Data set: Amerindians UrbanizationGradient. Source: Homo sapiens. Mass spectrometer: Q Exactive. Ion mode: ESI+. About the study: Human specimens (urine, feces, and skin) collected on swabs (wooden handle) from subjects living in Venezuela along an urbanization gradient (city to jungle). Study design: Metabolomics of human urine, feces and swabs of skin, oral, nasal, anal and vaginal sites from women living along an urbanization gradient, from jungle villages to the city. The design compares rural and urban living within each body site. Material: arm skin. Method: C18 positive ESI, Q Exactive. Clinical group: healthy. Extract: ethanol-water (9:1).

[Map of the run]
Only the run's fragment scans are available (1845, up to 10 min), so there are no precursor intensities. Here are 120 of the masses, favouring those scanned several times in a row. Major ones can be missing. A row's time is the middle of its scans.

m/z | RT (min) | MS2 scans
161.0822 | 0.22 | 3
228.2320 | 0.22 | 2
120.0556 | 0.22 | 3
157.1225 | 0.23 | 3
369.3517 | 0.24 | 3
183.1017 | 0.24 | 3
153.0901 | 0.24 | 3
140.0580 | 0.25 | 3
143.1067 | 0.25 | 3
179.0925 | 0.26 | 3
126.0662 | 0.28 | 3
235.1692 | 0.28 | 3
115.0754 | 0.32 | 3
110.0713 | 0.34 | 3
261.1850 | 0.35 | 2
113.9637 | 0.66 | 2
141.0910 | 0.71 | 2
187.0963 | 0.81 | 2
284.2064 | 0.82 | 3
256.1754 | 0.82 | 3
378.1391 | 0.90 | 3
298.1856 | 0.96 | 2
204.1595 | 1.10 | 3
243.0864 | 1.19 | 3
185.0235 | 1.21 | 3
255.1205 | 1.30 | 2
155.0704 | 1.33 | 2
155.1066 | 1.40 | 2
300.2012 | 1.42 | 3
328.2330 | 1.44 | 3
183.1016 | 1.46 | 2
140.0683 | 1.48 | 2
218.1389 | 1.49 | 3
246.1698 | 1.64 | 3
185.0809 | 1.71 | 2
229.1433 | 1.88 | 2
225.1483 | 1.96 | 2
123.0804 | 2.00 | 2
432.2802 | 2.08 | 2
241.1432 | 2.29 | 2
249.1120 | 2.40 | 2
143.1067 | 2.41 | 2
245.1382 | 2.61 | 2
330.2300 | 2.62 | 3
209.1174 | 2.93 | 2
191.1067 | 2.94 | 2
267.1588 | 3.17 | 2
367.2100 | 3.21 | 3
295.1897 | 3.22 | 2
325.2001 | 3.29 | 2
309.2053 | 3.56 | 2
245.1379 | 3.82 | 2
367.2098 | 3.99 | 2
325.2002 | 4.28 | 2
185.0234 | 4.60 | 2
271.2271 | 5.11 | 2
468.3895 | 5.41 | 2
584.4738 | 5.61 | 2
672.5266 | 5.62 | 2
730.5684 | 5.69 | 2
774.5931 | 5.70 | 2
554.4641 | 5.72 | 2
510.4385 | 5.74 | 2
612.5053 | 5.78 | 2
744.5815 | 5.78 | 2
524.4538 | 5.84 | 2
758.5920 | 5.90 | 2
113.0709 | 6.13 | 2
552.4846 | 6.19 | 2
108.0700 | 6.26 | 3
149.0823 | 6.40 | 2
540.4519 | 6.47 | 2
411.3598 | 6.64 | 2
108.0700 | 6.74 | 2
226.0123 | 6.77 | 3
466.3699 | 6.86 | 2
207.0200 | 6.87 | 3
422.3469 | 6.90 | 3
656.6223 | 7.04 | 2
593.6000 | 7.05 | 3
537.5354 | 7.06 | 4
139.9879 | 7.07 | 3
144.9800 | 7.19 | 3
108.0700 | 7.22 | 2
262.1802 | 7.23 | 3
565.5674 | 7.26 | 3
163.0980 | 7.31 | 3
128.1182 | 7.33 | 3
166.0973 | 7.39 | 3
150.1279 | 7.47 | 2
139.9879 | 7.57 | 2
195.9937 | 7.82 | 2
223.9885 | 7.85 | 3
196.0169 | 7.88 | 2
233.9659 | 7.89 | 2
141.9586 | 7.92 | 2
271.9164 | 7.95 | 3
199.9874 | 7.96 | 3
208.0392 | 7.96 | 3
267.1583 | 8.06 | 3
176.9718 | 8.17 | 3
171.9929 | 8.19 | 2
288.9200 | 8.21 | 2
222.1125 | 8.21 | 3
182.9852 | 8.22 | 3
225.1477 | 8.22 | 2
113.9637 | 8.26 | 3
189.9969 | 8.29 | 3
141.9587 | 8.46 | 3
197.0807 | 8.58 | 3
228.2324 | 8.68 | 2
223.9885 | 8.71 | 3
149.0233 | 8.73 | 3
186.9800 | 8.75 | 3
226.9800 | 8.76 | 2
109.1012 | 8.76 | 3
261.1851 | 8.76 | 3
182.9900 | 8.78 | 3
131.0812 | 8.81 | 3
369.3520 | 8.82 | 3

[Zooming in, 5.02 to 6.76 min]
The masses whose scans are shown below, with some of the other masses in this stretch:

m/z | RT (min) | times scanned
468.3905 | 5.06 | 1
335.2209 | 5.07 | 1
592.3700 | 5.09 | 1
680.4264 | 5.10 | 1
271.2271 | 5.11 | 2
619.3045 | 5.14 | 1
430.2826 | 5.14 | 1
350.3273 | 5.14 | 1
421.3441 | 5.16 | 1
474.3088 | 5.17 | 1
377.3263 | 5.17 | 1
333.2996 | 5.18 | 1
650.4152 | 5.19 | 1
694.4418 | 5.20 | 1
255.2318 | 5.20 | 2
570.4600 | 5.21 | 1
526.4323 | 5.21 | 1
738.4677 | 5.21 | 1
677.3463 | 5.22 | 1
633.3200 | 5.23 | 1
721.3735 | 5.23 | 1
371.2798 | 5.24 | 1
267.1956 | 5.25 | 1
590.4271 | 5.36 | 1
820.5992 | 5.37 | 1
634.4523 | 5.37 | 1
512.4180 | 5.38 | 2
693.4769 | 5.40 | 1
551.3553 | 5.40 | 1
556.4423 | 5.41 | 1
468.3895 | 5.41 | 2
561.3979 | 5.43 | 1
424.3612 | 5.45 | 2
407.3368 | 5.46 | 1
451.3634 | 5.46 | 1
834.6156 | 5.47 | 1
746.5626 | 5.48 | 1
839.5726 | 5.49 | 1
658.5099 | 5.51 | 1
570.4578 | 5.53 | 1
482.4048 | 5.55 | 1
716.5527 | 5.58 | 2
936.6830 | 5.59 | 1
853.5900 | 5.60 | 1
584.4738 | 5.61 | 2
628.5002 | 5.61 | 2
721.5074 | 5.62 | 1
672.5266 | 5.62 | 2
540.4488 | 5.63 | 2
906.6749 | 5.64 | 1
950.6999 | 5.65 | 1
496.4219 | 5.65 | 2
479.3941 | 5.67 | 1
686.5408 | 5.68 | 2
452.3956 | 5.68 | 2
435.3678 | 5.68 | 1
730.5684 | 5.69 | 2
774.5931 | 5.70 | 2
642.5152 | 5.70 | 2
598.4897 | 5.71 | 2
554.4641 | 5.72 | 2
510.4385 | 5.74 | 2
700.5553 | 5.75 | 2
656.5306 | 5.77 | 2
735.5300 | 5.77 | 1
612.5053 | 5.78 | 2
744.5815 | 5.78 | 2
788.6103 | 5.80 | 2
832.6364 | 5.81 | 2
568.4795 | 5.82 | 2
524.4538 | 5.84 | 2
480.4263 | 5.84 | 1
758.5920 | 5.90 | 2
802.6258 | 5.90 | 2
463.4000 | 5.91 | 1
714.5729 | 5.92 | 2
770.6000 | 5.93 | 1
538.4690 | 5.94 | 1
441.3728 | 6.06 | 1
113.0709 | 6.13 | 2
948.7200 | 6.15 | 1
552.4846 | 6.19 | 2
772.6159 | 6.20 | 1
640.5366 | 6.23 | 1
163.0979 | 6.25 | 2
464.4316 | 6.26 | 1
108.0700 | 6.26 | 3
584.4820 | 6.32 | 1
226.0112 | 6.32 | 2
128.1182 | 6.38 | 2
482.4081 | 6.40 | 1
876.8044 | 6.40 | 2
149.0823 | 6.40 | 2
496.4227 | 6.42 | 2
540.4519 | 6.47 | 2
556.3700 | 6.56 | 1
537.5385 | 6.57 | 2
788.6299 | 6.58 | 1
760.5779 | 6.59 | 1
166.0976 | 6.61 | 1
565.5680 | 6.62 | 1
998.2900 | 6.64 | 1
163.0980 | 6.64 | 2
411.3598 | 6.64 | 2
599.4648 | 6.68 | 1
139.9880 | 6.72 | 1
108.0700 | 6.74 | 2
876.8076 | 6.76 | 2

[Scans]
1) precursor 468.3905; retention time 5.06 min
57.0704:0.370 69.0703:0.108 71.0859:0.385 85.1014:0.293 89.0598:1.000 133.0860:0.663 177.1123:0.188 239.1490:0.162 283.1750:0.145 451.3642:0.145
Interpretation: Precursor loses NH3 to 451.3642. Assigned product ions: 451.3642 C24H51O7+, 283.1750 C12H27O7+, 239.1490 C10H23O6+, 85.1014 C6H13+, 71.0859 C5H11+, 57.0704 C4H9+. Tentatively Hexaethylene glycol monododecyl ether, CCCCCCCCCCCCOCCOCCOCCOCCOCCOCCO or a related isomer (C24H50O7, [M+NH4]+). Confidence 0.56. Likely class: Organooxygen compounds.

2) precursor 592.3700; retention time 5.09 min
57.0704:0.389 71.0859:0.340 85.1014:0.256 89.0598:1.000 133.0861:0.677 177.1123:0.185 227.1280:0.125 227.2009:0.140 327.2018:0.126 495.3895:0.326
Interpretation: Assigned ions: 133.0861 C6H13O3+, 89.0598 C4H9O2+. Tentatively CCCCCCCCCCCCOCCOCCOCCOCCOCCOCCOCCOS(=O)(=O)O or a related isomer (C26H54O11S, [M+NH4]+). Confidence 0.61. Likely class: Organic sulfuric acids and derivatives.

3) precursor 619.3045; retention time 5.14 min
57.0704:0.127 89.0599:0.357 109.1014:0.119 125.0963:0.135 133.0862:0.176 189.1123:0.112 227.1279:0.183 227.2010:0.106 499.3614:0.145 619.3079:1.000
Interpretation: Small ions: 133.0862 C6H13O3+, 125.0963 C8H13O+, 109.1014 C8H13+, 89.0599 C4H9O2+, 57.0704 C4H9+. Commonly read as 133.0862 (polyethylene glycol unit), 89.0599 (polyethylene glycol unit), though other structures fit.

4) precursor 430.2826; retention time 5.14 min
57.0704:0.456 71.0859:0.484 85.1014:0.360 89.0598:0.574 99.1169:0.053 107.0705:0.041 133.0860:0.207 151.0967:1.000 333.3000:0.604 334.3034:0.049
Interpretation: Assigned ions: 333.3000 C19H41O4+, 151.0967 C6H15O4+, 89.0598 C4H9O2+, 71.0859 C5H11+. Tentatively 2-[2-(2-tridecoxyethoxy)ethoxy]ethyl hydrogen sulfate, CCCCCCCCCCCCCOCCOCCOCCOS(=O)(=O)O or a related isomer (C19H40O7S, [M+NH4]+). Confidence 0.69.

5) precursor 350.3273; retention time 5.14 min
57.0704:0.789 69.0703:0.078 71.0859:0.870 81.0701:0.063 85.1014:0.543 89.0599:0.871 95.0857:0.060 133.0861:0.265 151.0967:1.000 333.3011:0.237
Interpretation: Precursor loses NH3 to 333.3011. Assigned product ions: 151.0967 C6H15O4+, 71.0859 C5H11+, 57.0704 C4H9+. Tentatively 2-[2-(2-tridecoxyethoxy)ethoxy]ethanol, CCCCCCCCCCCCCOCCOCCOCCO or a related isomer (C19H40O4, [M+NH4]+). Confidence 0.57. Likely class: Organooxygen compounds.

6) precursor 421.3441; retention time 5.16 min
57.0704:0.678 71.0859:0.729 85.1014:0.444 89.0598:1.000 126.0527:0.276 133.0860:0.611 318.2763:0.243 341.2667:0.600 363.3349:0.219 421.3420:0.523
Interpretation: Small ions: 89.0598 C4H9O2+, 85.1014 C6H13+, 71.0859 C5H11+, 57.0704 C4H9+. Commonly read as 89.0598 (polyethylene glycol unit), though other structures fit.

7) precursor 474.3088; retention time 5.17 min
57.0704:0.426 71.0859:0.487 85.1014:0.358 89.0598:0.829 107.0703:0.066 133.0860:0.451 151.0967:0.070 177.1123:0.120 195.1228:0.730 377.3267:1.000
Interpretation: Assigned ions: 377.3267 C21H45O5+, 195.1228 C8H19O5+, 133.0860 C6H13O3+, 89.0598 C4H9O2+, 71.0859 C5H11+, 57.0704 C4H9+. Tentatively CCCCCCCCCCCCCOCCOCCOCCOCCOS(=O)(=O)O or a related isomer (C21H44O8S, [M+NH4]+). Confidence 0.61.

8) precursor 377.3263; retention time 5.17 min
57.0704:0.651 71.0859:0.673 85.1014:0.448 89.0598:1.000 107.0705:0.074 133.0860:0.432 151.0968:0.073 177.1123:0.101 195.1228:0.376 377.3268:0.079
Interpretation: Assigned product ions: 71.0859 C5H11+, 57.0704 C4H9+. Tentatively 2-[2-[2-(2-tridecoxyethoxy)ethoxy]ethoxy]ethanol, CCCCCCCCCCCCCOCCOCCOCCOCCO or a related isomer (C21H44O5, [M+H]+). Confidence 0.57.

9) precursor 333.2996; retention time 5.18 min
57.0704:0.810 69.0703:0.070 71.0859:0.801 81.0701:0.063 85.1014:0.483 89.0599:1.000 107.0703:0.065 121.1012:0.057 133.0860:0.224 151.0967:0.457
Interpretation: Comes out with scan 5, and the two masses fit one molecule, C19H40O4, as [M+NH4]+ there and [M+H]+ here. Tentatively 2-[2-(2-tridecoxyethoxy)ethoxy]ethanol, CCCCCCCCCCCCCOCCOCCOCCO or a related isomer (C19H40O4, [M+H]+). Confidence 0.63. Likely class: Organooxygen compounds.

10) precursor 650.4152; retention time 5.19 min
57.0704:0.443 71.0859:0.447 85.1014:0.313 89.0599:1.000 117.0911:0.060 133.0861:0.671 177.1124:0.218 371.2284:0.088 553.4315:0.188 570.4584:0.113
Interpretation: Precursor loses SO3 to 570.4584. Likely formula C29H60O12S ([M+NH4]+, ion C29H64NO12S+). Confidence 0.75.
Candidates for C29H60O12S [M+NH4]+, with the chance of each: CCCCCCCCCCCCCOCCOCCOCCOCCOCCOCCOCCOCCOS(=O)(=O)O: 48%; not listed: 52%

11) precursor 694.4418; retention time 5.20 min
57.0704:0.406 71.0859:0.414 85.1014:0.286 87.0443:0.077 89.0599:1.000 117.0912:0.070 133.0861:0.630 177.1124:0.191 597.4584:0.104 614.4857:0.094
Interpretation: Tentatively CCCCCCCCCCCCCOCCOCCOCCOCCOCCOCCOCCOCCOCCOS(=O)(=O)O or a related isomer (C31H64O13S, [M+NH4]+). Confidence 0.52.

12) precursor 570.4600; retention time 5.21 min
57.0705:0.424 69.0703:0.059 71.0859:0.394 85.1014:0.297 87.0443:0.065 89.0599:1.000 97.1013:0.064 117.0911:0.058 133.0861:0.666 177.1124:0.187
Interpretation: Tentatively CCCCCCCCCCCCCOCCOCCOCCOCCOCCOCCOCCOCCO or a related isomer (C29H60O9, [M+NH4]+). Confidence 0.52.
Candidates for C29H60O9 [M+NH4]+, with the chance of each: CCCCCCCCCCCCCOCCOCCOCCOCCOCCOCCOCCOCCO: 41%; CC(C)CCCCCCCCCCOCCOCCOCCOCCOCCOCCOCCOCCO: 10%; not listed: 49%

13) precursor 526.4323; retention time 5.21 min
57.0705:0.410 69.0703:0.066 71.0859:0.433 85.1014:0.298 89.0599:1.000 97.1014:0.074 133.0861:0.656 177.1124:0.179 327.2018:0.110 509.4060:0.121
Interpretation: Precursor loses NH3 to 509.4060. Tentatively CCCCCCCCCCCCCOCCOCCOCCOCCOCCOCCOCCO or a related isomer (C27H56O8, [M+NH4]+). Confidence 0.68.

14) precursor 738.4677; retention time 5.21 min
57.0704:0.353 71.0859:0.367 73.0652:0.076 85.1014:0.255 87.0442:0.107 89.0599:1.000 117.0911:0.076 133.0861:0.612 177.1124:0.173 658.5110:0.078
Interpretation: Small ions: 89.0599 C4H9O2+, 87.0442 C4H7O2+, 85.1014 C6H13+, 71.0859 C5H11+, 57.0704 C4H9+. Commonly read as 89.0599 (polyethylene glycol unit), though other structures fit.

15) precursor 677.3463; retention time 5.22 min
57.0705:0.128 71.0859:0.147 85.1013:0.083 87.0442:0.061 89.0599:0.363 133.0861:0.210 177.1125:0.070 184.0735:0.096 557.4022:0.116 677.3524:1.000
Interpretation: Small ions: 89.0599 C4H9O2+, 87.0442 C4H7O2+, 85.1013 C6H13+, 71.0859 C5H11+, 57.0705 C4H9+. Commonly read as 89.0599 (polyethylene glycol unit), though other structures fit.

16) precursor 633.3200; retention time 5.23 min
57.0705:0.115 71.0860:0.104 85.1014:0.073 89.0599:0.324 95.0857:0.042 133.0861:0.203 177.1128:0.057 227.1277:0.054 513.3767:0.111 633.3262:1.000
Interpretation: Small ions: 133.0861 C6H13O3+, 89.0599 C4H9O2+, 85.1014 C6H13+, 71.0860 C5H11+, 57.0705 C4H9+. Commonly read as 133.0861 (polyethylene glycol unit), 89.0599 (polyethylene glycol unit), though other structures fit.

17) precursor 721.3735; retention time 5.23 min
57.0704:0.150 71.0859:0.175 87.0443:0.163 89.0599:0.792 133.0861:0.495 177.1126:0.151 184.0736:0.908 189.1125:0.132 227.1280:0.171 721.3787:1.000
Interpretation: Small ions: 133.0861 C6H13O3+, 89.0599 C4H9O2+, 87.0443 C4H7O2+, 71.0859 C5H11+, 57.0704 C4H9+. Commonly read as 133.0861 (polyethylene glycol unit), 89.0599 (polyethylene glycol unit), though other structures fit.

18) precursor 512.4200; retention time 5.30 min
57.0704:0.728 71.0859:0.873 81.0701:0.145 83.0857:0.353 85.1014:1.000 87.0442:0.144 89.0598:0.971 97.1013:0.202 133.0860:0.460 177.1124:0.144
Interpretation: Small ions: 89.0598 C4H9O2+, 85.1014 C6H13+, 83.0857 C6H11+, 71.0859 C5H11+, 57.0704 C4H9+. Commonly read as 89.0598 (polyethylene glycol unit), though other structures fit.

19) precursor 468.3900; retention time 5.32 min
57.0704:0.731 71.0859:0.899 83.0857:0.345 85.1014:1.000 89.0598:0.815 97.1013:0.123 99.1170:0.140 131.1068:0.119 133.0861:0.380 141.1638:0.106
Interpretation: Fragment formulas: 85.1014 C6H13+, 71.0859 C5H11+, 57.0704 C4H9+. Tentatively Hexaethylene glycol monododecyl ether, CCCCCCCCCCCCOCCOCCOCCOCCOCCOCCO or a related isomer (C24H50O7, [M+NH4]+). Confidence 0.54. Likely class: Organooxygen compounds.

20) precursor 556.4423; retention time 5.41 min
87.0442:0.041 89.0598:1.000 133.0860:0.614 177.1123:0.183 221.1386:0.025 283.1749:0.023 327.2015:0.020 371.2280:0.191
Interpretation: Assigned product ions: 371.2280 C16H35O9+, 133.0860 C6H13O3+, 89.0598 C4H9O2+. Likely Octaethylene glycol monododecyl ether, CCCCCCCCCCCCOCCOCCOCCOCCOCCOCCOCCOCCO or a close isomer (C28H58O9, [M+NH4]+). Confidence 0.74.

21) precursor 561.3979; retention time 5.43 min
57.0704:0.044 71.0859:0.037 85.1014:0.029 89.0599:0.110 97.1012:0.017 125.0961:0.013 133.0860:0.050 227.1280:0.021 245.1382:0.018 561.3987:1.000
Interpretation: Comes out with scan 20, and the two masses fit one molecule, C28H58O9, as [M+NH4]+ there and [M+Na]+ here. Tentatively Octaethylene glycol monododecyl ether, CCCCCCCCCCCCOCCOCCOCCOCCOCCOCCOCCOCCO or a related isomer (C28H58O9, [M+Na]+). Another ion of the same compound would help confirm this. Confidence 0.62.

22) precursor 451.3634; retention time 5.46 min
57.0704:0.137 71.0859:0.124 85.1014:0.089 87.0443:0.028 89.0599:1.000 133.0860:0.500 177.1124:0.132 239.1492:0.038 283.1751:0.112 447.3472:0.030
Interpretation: Elutes with scan 19, and the two masses fit one molecule, C24H50O7, as [M+NH4]+ there and [M+H]+ here. Tentatively Hexaethylene glycol monododecyl ether, CCCCCCCCCCCCOCCOCCOCCOCCOCCOCCO or a related isomer (C24H50O7, [M+H]+). Confidence 0.55.

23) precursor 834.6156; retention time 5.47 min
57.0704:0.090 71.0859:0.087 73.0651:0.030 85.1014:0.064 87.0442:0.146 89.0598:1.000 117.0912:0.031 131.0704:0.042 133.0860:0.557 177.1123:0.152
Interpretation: Tentatively CCCCCCCCCCCCCOCCOCCOCCOCCOCCOCCOCCOCCOCCOCCOCCOCCOCCOCCO or a related isomer (C41H84O15, [M+NH4]+). Confidence 0.51.
Candidates for C41H84O15 [M+NH4]+, with the chance of each: CCCCCCCCCCCCCOCCOCCOCCOCCOCCOCCOCCOCCOCCOCCOCCOCCOCCOCCO: 37%; CC(C)CCCCCCCCCCOCCOCCOCCOCCOCCOCCOCCOCCOCCOCCOCCOCCOCCOCCO: 5%; not listed: 58%

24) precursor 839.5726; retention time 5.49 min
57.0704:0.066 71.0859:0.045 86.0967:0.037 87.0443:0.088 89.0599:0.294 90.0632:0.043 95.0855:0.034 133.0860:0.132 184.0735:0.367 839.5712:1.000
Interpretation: Appears at about the same time as scan 23, and the two masses fit one molecule, C41H84O15, as [M+NH4]+ there and [M+Na]+ here. Without that clue: Small ions: 89.0599 C4H9O2+, 87.0443 C4H7O2+, 86.0967 C5H12N+, 71.0859 C5H11+, 57.0704 C4H9+. Commonly read as 89.0599 (polyethylene glycol unit), though other structures fit.

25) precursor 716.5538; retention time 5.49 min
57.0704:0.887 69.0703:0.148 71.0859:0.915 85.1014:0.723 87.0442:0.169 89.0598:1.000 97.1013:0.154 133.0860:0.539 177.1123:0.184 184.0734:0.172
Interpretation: Assigned product ions: 89.0598 C4H9O2+, 71.0859 C5H11+, 57.0704 C4H9+. Tentatively CCCCCCCCCCCCCCOCCOCCOCCOCCOCCOCCOCCOCCOCCOCCOCCO or a related isomer (C36H74O12, [M+NH4]+). Confidence 0.54. Likely class: Organooxygen compounds.

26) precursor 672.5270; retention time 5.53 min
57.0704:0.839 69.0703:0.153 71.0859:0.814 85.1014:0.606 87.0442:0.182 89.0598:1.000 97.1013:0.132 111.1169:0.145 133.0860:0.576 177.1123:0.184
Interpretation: Assigned ions: 89.0598 C4H9O2+, 57.0704 C4H9+. Tentatively CCCCCCCCCCCCCCOCCOCCOCCOCCOCCOCCOCCOCCOCCOCCO or a related isomer (C34H70O11, [M+NH4]+). Confidence 0.58.

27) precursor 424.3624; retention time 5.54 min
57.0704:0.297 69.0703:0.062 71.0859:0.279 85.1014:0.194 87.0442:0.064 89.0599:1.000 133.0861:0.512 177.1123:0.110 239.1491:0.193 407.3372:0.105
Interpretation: Precursor loses NH3 to 407.3372. Peaks explained: 239.1491 C10H23O6+, 85.1014 C6H13+, 71.0859 C5H11+, 57.0704 C4H9+. Tentatively Laureth-5, CCCCCCCCCCCCOCCOCCOCCOCCOCCO or a related isomer (C22H46O6, [M+NH4]+). Confidence 0.68.

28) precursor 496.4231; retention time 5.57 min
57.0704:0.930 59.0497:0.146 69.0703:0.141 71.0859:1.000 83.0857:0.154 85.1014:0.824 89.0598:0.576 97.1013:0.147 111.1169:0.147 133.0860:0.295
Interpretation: Likely formula C26H54O7 ([M+NH4]+, ion C26H58NO7+). Confidence 0.78.
Candidates for C26H54O7 [M+NH4]+, with the chance of each: 3,6,9,12,15,18-Hexaoxadotriacontan-1-ol, CCCCCCCCCCCCCCOCCOCCOCCOCCOCCOCCO: 6%; CCCCCCCCCCCCCOCCOCCOCCOCCOCCOCCOC: 4%; not listed: 90%

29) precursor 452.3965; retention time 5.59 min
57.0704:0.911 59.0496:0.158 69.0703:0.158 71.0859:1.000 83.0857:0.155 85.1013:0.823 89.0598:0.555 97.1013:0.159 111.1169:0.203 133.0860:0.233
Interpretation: Tentatively CCCCCCCCCCCCCCOCCOCCOCCOCCOCCO or a related isomer (C24H50O6, [M+NH4]+). Confidence 0.51.
Candidates for C24H50O6 [M+NH4]+, with the chance of each: CCCCCCCCCCCCCCOCCOCCOCCOCCOCCO: 35%; not listed: 65%

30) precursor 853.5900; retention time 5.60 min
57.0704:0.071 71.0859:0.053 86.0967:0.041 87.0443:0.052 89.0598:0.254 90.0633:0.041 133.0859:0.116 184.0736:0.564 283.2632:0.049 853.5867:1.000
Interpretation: Small ions: 89.0598 C4H9O2+, 87.0443 C4H7O2+, 86.0967 C5H12N+, 71.0859 C5H11+, 57.0704 C4H9+. Commonly read as 89.0598 (polyethylene glycol unit), though other structures fit.

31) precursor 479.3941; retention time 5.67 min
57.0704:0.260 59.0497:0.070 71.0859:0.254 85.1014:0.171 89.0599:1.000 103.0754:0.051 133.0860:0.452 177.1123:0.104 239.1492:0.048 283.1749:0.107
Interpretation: Elutes with scan 28, and together they fit one molecule, C26H54O7, as [M+NH4]+ there and [M+H]+ here. Tentatively 3,6,9,12,15,18-Hexaoxadotriacontan-1-ol, CCCCCCCCCCCCCCOCCOCCOCCOCCOCCOCCO or a related isomer (C26H54O7, [M+H]+). Confidence 0.66.

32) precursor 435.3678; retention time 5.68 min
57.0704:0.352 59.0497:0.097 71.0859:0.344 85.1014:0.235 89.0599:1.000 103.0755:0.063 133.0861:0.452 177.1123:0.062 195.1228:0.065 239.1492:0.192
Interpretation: Appears at about the same time as scan 29, and the two masses fit one molecule, C24H50O6, as [M+NH4]+ there and [M+H]+ here. Tentatively CCCCCCCCCCCCCCOCCOCCOCCOCCOCCO or a related isomer (C24H50O6, [M+H]+). Confidence 0.53.

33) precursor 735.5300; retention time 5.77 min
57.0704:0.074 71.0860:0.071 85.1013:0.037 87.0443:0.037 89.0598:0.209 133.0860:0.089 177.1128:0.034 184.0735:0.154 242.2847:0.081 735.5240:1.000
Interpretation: Small ions: 89.0598 C4H9O2+, 87.0443 C4H7O2+, 85.1013 C6H13+, 71.0860 C5H11+, 57.0704 C4H9+. Commonly read as 89.0598 (polyethylene glycol unit), though other structures fit.

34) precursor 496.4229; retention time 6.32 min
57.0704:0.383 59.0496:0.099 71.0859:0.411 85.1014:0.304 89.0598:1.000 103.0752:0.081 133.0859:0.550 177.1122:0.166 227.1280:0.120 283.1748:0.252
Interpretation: Tentatively 3,6,9,12,15,18-Hexaoxadotriacontan-1-ol, CCCCCCCCCCCCCCOCCOCCOCCOCCOCCOCCO or a related isomer (C26H54O7, [M+NH4]+). Confidence 0.52.
Candidates for C26H54O7 [M+NH4]+, with the chance of each: 3,6,9,12,15,18-Hexaoxadotriacontan-1-ol, CCCCCCCCCCCCCCOCCOCCOCCOCCOCCOCCO: 35%; not listed: 65%

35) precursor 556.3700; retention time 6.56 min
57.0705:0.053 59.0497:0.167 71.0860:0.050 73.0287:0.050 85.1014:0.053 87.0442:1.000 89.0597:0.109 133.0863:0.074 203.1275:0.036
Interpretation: Ranked ion formulas (unconfirmed): C26H54NO11+, score 0.64. The first would be C26H50O11 as [M+NH4]+. Assuming C26H54NO11+: peaks explained: 133.0863 C6H13O3+, 89.0597 C4H9O2+, 87.0442 C4H7O2+, 59.0497 C3H7O+.

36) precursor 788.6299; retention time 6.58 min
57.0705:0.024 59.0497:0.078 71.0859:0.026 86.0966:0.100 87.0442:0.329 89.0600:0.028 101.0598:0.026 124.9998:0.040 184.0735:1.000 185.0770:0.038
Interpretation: Small ions: 87.0442 C4H7O2+, 86.0966 C5H12N+, 59.0497 C3H7O+.

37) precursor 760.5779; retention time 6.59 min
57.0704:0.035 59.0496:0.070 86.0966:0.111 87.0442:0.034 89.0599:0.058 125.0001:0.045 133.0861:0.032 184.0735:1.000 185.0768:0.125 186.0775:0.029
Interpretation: Tentatively the lipid PC 34:2 (C42H80NO8P, [M+H]+). The selected precursor is its M+2 isotope peak. Confidence 0.55.

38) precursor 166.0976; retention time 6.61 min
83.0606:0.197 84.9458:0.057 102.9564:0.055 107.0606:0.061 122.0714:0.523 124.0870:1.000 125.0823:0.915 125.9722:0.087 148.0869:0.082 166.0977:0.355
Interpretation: Precursor loses C2H2O to 124.0870. Likely formula C8H11N3O ([M+H]+, ion C8H12N3O+). Confidence 0.87.
Candidates for C8H11N3O [M+H]+, with the chance of each: N-[(2-methylpyrimidin-4-yl)methyl]acetamide, CC(=O)NCc1ccnc(C)n1: 5%; CC(=O)Cc1cnc(C)nc1N (in silico): 5%; Cc1ncc(CCC=O)c(N)n1 (in silico): 3%; not listed: 87%

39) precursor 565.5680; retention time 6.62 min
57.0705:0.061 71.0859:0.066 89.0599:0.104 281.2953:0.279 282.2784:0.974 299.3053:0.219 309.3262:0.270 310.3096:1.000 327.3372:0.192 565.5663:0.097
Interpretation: Assigned ions: 310.3096 C20H40NO+, 282.2784 C18H36NO+. Likely N-[2-(hexadecanoylamino)ethyl]octadecanamide, CCCCCCCCCCCCCCCCCC(=O)NCCNC(=O)CCCCCCCCCCCCCCC or a close isomer (C36H72N2O2, [M+H]+). Confidence 0.73. Likely class: Fatty Acyls.

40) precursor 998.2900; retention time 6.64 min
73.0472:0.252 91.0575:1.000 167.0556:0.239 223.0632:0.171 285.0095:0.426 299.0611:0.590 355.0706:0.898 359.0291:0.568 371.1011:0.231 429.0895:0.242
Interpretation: Reads as siloxane background ion. Confidence 0.95.

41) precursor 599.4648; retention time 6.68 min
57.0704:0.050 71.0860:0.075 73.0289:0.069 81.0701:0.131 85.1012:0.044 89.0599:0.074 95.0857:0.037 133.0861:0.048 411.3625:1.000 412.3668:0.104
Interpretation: Likely formula C38H62O5 ([M+H]+, ion C38H63O5+). Confidence 0.78.
Candidates for C38H62O5 [M+H]+, with the chance of each: CCC(CCC(C)C1CCC2C3C(=O)C=C4CC(OC(=O)CCCCCCCC(=O)O)CCC4(C)C3CCC12C)C(C)C (in silico): 13%; CCCCCCCCCCCCC=CC12C(=O)OC3(C)OC4(C)OC(=O)C(=CC1CCCCCCCCCCCC)C4C32: 6%; not listed: 81%

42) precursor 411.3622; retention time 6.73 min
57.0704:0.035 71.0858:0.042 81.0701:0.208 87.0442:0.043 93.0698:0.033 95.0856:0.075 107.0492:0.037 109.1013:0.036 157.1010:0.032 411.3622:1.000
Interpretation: Likely formula C29H46O ([M+H]+, ion C29H47O+). Confidence 0.81.
Candidates, with the chance of each: Stigmasta-3,5-dien-7-one, CCC(CCC(C)C1CCC2C3C(=O)C=C4C=CCCC4(C)C3CCC12C)C(C)C as [M+H]+: 32%; CCC(CCC(C)C1CCC2C3C(=O)C=C4CC(O)CCC4(C)C3CCC12C)C(C)C as [M+H-H2O]+: 6%; Stigmasta-4,6-dien-3-one, CCC(CCC(C)C1CCC2C3C=CC4=CC(=O)CCC4(C)C3CCC12C)C(C)C as [M+H]+: 4%; not listed: 58%

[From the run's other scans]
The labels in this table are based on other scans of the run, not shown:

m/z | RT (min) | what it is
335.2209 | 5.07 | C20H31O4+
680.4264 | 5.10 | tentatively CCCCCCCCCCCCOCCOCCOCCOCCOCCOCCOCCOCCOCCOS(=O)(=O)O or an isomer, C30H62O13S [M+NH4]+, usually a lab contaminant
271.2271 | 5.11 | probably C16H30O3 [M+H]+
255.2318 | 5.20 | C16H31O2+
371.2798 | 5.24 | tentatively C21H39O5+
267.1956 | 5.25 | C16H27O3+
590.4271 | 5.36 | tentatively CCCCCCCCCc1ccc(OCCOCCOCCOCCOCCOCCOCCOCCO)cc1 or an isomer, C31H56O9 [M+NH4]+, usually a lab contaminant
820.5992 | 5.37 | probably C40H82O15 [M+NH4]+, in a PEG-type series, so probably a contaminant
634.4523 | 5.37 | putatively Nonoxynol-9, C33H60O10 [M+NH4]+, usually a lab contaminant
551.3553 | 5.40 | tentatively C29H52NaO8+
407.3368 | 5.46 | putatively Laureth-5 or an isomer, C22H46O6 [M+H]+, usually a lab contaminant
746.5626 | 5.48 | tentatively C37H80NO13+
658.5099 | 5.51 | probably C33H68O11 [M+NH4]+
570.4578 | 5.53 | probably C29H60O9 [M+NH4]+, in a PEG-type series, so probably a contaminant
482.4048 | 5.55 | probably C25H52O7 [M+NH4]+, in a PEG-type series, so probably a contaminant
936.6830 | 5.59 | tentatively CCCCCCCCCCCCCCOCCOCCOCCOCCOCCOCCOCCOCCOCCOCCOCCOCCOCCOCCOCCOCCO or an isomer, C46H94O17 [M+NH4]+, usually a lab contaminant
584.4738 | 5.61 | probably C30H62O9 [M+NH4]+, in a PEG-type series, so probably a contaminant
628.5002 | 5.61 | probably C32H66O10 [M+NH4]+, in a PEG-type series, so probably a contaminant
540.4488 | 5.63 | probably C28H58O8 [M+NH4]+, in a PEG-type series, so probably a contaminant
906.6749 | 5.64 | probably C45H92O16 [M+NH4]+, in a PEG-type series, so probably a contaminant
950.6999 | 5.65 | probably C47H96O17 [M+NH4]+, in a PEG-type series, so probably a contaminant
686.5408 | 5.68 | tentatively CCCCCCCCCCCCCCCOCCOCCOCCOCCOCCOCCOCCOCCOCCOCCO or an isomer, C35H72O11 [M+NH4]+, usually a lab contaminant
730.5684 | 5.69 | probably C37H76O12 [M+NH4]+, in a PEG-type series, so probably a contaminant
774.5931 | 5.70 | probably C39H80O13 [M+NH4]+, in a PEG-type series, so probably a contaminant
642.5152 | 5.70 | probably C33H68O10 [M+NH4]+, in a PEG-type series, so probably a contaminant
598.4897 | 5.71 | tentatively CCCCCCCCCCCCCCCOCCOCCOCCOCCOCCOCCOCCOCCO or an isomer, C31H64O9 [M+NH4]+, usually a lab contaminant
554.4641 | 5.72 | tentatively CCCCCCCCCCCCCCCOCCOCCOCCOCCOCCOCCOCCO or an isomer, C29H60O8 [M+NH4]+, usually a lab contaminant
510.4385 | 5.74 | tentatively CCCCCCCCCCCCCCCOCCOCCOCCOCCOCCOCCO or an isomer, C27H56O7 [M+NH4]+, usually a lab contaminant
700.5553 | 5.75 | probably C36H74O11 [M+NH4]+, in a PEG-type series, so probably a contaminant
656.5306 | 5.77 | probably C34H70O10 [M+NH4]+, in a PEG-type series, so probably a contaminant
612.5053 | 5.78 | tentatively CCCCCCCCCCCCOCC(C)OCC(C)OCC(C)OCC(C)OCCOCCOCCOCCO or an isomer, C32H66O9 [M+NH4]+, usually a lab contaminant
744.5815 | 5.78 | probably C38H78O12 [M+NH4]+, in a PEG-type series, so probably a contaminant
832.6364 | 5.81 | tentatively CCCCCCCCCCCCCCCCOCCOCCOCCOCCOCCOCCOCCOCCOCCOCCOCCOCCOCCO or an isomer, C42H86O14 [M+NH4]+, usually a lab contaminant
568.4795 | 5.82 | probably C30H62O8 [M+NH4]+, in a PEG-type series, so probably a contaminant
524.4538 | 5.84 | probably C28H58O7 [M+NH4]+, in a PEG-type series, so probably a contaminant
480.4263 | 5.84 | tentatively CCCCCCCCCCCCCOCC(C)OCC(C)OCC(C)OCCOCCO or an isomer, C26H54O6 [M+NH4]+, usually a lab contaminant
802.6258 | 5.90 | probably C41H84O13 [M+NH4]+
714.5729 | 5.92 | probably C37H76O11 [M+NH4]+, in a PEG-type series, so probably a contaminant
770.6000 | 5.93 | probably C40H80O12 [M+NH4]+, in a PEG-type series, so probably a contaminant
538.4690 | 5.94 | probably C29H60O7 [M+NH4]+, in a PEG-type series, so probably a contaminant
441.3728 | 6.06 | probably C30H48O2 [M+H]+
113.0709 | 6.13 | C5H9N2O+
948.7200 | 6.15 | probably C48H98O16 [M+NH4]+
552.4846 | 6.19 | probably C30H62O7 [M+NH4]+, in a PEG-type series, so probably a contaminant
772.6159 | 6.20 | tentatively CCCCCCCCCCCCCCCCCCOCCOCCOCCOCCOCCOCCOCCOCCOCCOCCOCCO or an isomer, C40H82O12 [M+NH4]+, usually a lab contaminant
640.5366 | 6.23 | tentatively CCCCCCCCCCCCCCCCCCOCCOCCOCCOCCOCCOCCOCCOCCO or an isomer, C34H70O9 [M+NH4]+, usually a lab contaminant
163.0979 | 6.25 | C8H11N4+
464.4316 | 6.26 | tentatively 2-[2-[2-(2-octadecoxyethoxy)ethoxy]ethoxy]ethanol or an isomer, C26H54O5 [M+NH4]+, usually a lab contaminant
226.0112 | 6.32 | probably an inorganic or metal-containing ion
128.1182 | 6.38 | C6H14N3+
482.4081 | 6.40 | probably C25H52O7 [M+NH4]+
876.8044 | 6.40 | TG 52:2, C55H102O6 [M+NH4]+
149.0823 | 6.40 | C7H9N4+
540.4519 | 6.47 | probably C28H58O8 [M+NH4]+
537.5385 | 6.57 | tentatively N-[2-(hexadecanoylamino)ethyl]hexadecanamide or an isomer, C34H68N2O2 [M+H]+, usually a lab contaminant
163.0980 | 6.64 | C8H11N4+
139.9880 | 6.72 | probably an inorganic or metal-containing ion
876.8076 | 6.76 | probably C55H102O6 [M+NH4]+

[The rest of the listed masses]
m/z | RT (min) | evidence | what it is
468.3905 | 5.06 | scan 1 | tentatively Hexaethylene glycol monododecyl ether or an isomer, C24H50O7 [M+NH4]+, usually a lab contaminant
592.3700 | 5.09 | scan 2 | tentatively CCCCCCCCCCCCOCCOCCOCCOCCOCCOCCOCCOS(=O)(=O)O or an isomer, C26H54O11S [M+NH4]+, usually a lab contaminant
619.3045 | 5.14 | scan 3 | unknown
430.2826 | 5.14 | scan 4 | tentatively 2-[2-(2-tridecoxyethoxy)ethoxy]ethyl hydrogen sulfate or an isomer, C19H40O7S [M+NH4]+, usually a lab contaminant
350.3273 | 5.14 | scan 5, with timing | probably [M+NH4]+ of the molecule that gives 333.2996 (tentatively 2-[2-(2-tridecoxyethoxy)ethoxy]ethanol or an isomer), usually a lab contaminant
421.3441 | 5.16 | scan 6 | unknown
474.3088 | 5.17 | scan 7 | tentatively CCCCCCCCCCCCCOCCOCCOCCOCCOS(=O)(=O)O or an isomer, C21H44O8S [M+NH4]+, usually a lab contaminant
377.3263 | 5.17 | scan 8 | tentatively 2-[2-[2-(2-tridecoxyethoxy)ethoxy]ethoxy]ethanol or an isomer, C21H44O5 [M+H]+, usually a lab contaminant
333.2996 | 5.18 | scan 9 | tentatively 2-[2-(2-tridecoxyethoxy)ethoxy]ethanol or an isomer, C19H40O4 [M+H]+, usually a lab contaminant
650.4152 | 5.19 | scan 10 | probably C29H60O12S [M+NH4]+, in a PEG-type series, so probably a contaminant
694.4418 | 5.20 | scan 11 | tentatively CCCCCCCCCCCCCOCCOCCOCCOCCOCCOCCOCCOCCOCCOS(=O)(=O)O or an isomer, C31H64O13S [M+NH4]+, usually a lab contaminant
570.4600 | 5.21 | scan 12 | tentatively CCCCCCCCCCCCCOCCOCCOCCOCCOCCOCCOCCOCCO or an isomer, C29H60O9 [M+NH4]+, usually a lab contaminant
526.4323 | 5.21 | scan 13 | tentatively CCCCCCCCCCCCCOCCOCCOCCOCCOCCOCCOCCO or an isomer, C27H56O8 [M+NH4]+, usually a lab contaminant
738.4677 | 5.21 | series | likely a PEG-type polymer or detergent, one of a series with steps of C2H4O
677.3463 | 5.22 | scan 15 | unknown
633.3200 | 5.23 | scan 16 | unknown
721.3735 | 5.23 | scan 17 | unknown
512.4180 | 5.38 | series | likely a PEG-type polymer or detergent, one of a series with steps of C2H4O
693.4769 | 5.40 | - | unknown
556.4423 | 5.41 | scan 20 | likely Octaethylene glycol monododecyl ether or an isomer, C28H58O9 [M+NH4]+, usually a lab contaminant
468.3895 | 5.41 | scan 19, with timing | probably [M+NH4]+ of the molecule that gives 451.3634 (tentatively Hexaethylene glycol monododecyl ether or an isomer), usually a lab contaminant
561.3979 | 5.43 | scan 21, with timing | probably [M+Na]+ of the molecule that gives 556.4423 (likely Octaethylene glycol monododecyl ether or an isomer), usually a lab contaminant
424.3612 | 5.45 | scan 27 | tentatively Laureth-5 or an isomer, C22H46O6 [M+NH4]+, usually a lab contaminant
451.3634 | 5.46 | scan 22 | tentatively Hexaethylene glycol monododecyl ether or an isomer, C24H50O7 [M+H]+, usually a lab contaminant
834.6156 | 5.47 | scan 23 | tentatively CCCCCCCCCCCCCOCCOCCOCCOCCOCCOCCOCCOCCOCCOCCOCCOCCOCCOCCO or an isomer, C41H84O15 [M+NH4]+, usually a lab contaminant
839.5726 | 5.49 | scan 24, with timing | probably [M+Na]+ of the molecule that gives 834.6156 (C41H84O15), usually a lab contaminant
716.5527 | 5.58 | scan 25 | tentatively CCCCCCCCCCCCCCOCCOCCOCCOCCOCCOCCOCCOCCOCCOCCOCCO or an isomer, C36H74O12 [M+NH4]+, usually a lab contaminant
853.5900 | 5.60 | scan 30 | unknown
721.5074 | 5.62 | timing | probably [M+Na]+ of the molecule that gives 716.5527 (C36H74O12), usually a lab contaminant
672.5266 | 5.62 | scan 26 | tentatively CCCCCCCCCCCCCCOCCOCCOCCOCCOCCOCCOCCOCCOCCOCCO or an isomer, C34H70O11 [M+NH4]+, usually a lab contaminant
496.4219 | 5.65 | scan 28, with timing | probably [M+NH4]+ of the molecule that gives 479.3941 (tentatively 3,6,9,12,15,18-Hexaoxadotriacontan-1-ol or an isomer), usually a lab contaminant
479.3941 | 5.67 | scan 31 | tentatively 3,6,9,12,15,18-Hexaoxadotriacontan-1-ol or an isomer, C26H54O7 [M+H]+, usually a lab contaminant
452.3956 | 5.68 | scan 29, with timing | probably [M+NH4]+ of the molecule that gives 435.3678 (tentatively CCCCCCCCCCCCCCOCCOCCOCCOCCOCCO or an isomer), usually a lab contaminant
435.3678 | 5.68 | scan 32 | tentatively CCCCCCCCCCCCCCOCCOCCOCCOCCOCCO or an isomer, C24H50O6 [M+H]+, usually a lab contaminant
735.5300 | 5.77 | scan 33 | unknown
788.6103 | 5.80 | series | likely a PEG-type polymer or detergent, one of a series with steps of C2H4O
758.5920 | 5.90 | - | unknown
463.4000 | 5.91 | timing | probably [M+H]+ of the molecule that gives 480.4263 (tentatively CCCCCCCCCCCCCOCC(C)OCC(C)OCC(C)OCCOCCO or an isomer), usually a lab contaminant
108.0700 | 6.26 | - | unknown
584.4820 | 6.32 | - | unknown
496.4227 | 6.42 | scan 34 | tentatively 3,6,9,12,15,18-Hexaoxadotriacontan-1-ol or an isomer, C26H54O7 [M+NH4]+, usually a lab contaminant
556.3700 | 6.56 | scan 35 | unknown
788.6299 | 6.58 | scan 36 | unknown
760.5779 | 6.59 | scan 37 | perhaps an isotope peak of C42H81NO8P+
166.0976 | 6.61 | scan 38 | probably C8H11N3O [M+H]+
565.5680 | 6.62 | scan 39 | likely N-[2-(hexadecanoylamino)ethyl]octadecanamide or an isomer, C36H72N2O2 [M+H]+, usually a lab contaminant
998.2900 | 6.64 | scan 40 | probably a siloxane background ion
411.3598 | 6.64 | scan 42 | probably C29H46O [M+H]+
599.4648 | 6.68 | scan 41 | probably C38H62O5 [M+H]+
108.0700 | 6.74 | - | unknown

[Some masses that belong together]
- At 5.18 min, 2 masses probably come from one molecule, tentatively 2-[2-(2-tridecoxyethoxy)ethoxy]ethanol or an isomer (C19H40O4), usually a lab contaminant: 333.2996 [M+H]+ and 350.3273 [M+NH4]+.
- At 5.41 min, 2 masses probably come from one molecule, likely Octaethylene glycol monododecyl ether or an isomer (C28H58O9), usually a lab contaminant: 556.4423 [M+NH4]+ and 561.3979 [M+Na]+.
- At 5.46 min, 2 masses probably come from one molecule, tentatively Hexaethylene glycol monododecyl ether or an isomer (C24H50O7), usually a lab contaminant: 451.3634 [M+H]+ and 468.3895 [M+NH4]+.
- At 5.47 min, 2 masses probably come from one molecule, tentatively CCCCCCCCCCCCCOCCOCCOCCOCCOCCOCCOCCOCCOCCOCCOCCOCCOCCOCCO or an isomer (C41H84O15), usually a lab contaminant: 834.6156 [M+NH4]+ and 839.5726 [M+Na]+.
- At 5.58 min, 2 masses probably come from one molecule, tentatively CCCCCCCCCCCCCCOCCOCCOCCOCCOCCOCCOCCOCCOCCOCCOCCO or an isomer (C36H74O12), usually a lab contaminant: 716.5527 [M+NH4]+ and 721.5074 [M+Na]+.
- At 5.67 min, 2 masses probably come from one molecule, tentatively 3,6,9,12,15,18-Hexaoxadotriacontan-1-ol or an isomer (C26H54O7), usually a lab contaminant: 479.3941 [M+H]+ and 496.4219 [M+NH4]+.
- At 5.68 min, 2 masses probably come from one molecule, tentatively CCCCCCCCCCCCCCOCCOCCOCCOCCOCCO or an isomer (C24H50O6), usually a lab contaminant: 435.3678 [M+H]+ and 452.3956 [M+NH4]+.
- At 5.84 min, 2 masses probably come from one molecule, tentatively CCCCCCCCCCCCCOCC(C)OCC(C)OCC(C)OCCOCCO or an isomer (C26H54O6), usually a lab contaminant: 480.4263 [M+NH4]+ and 463.4000 [M+H]+.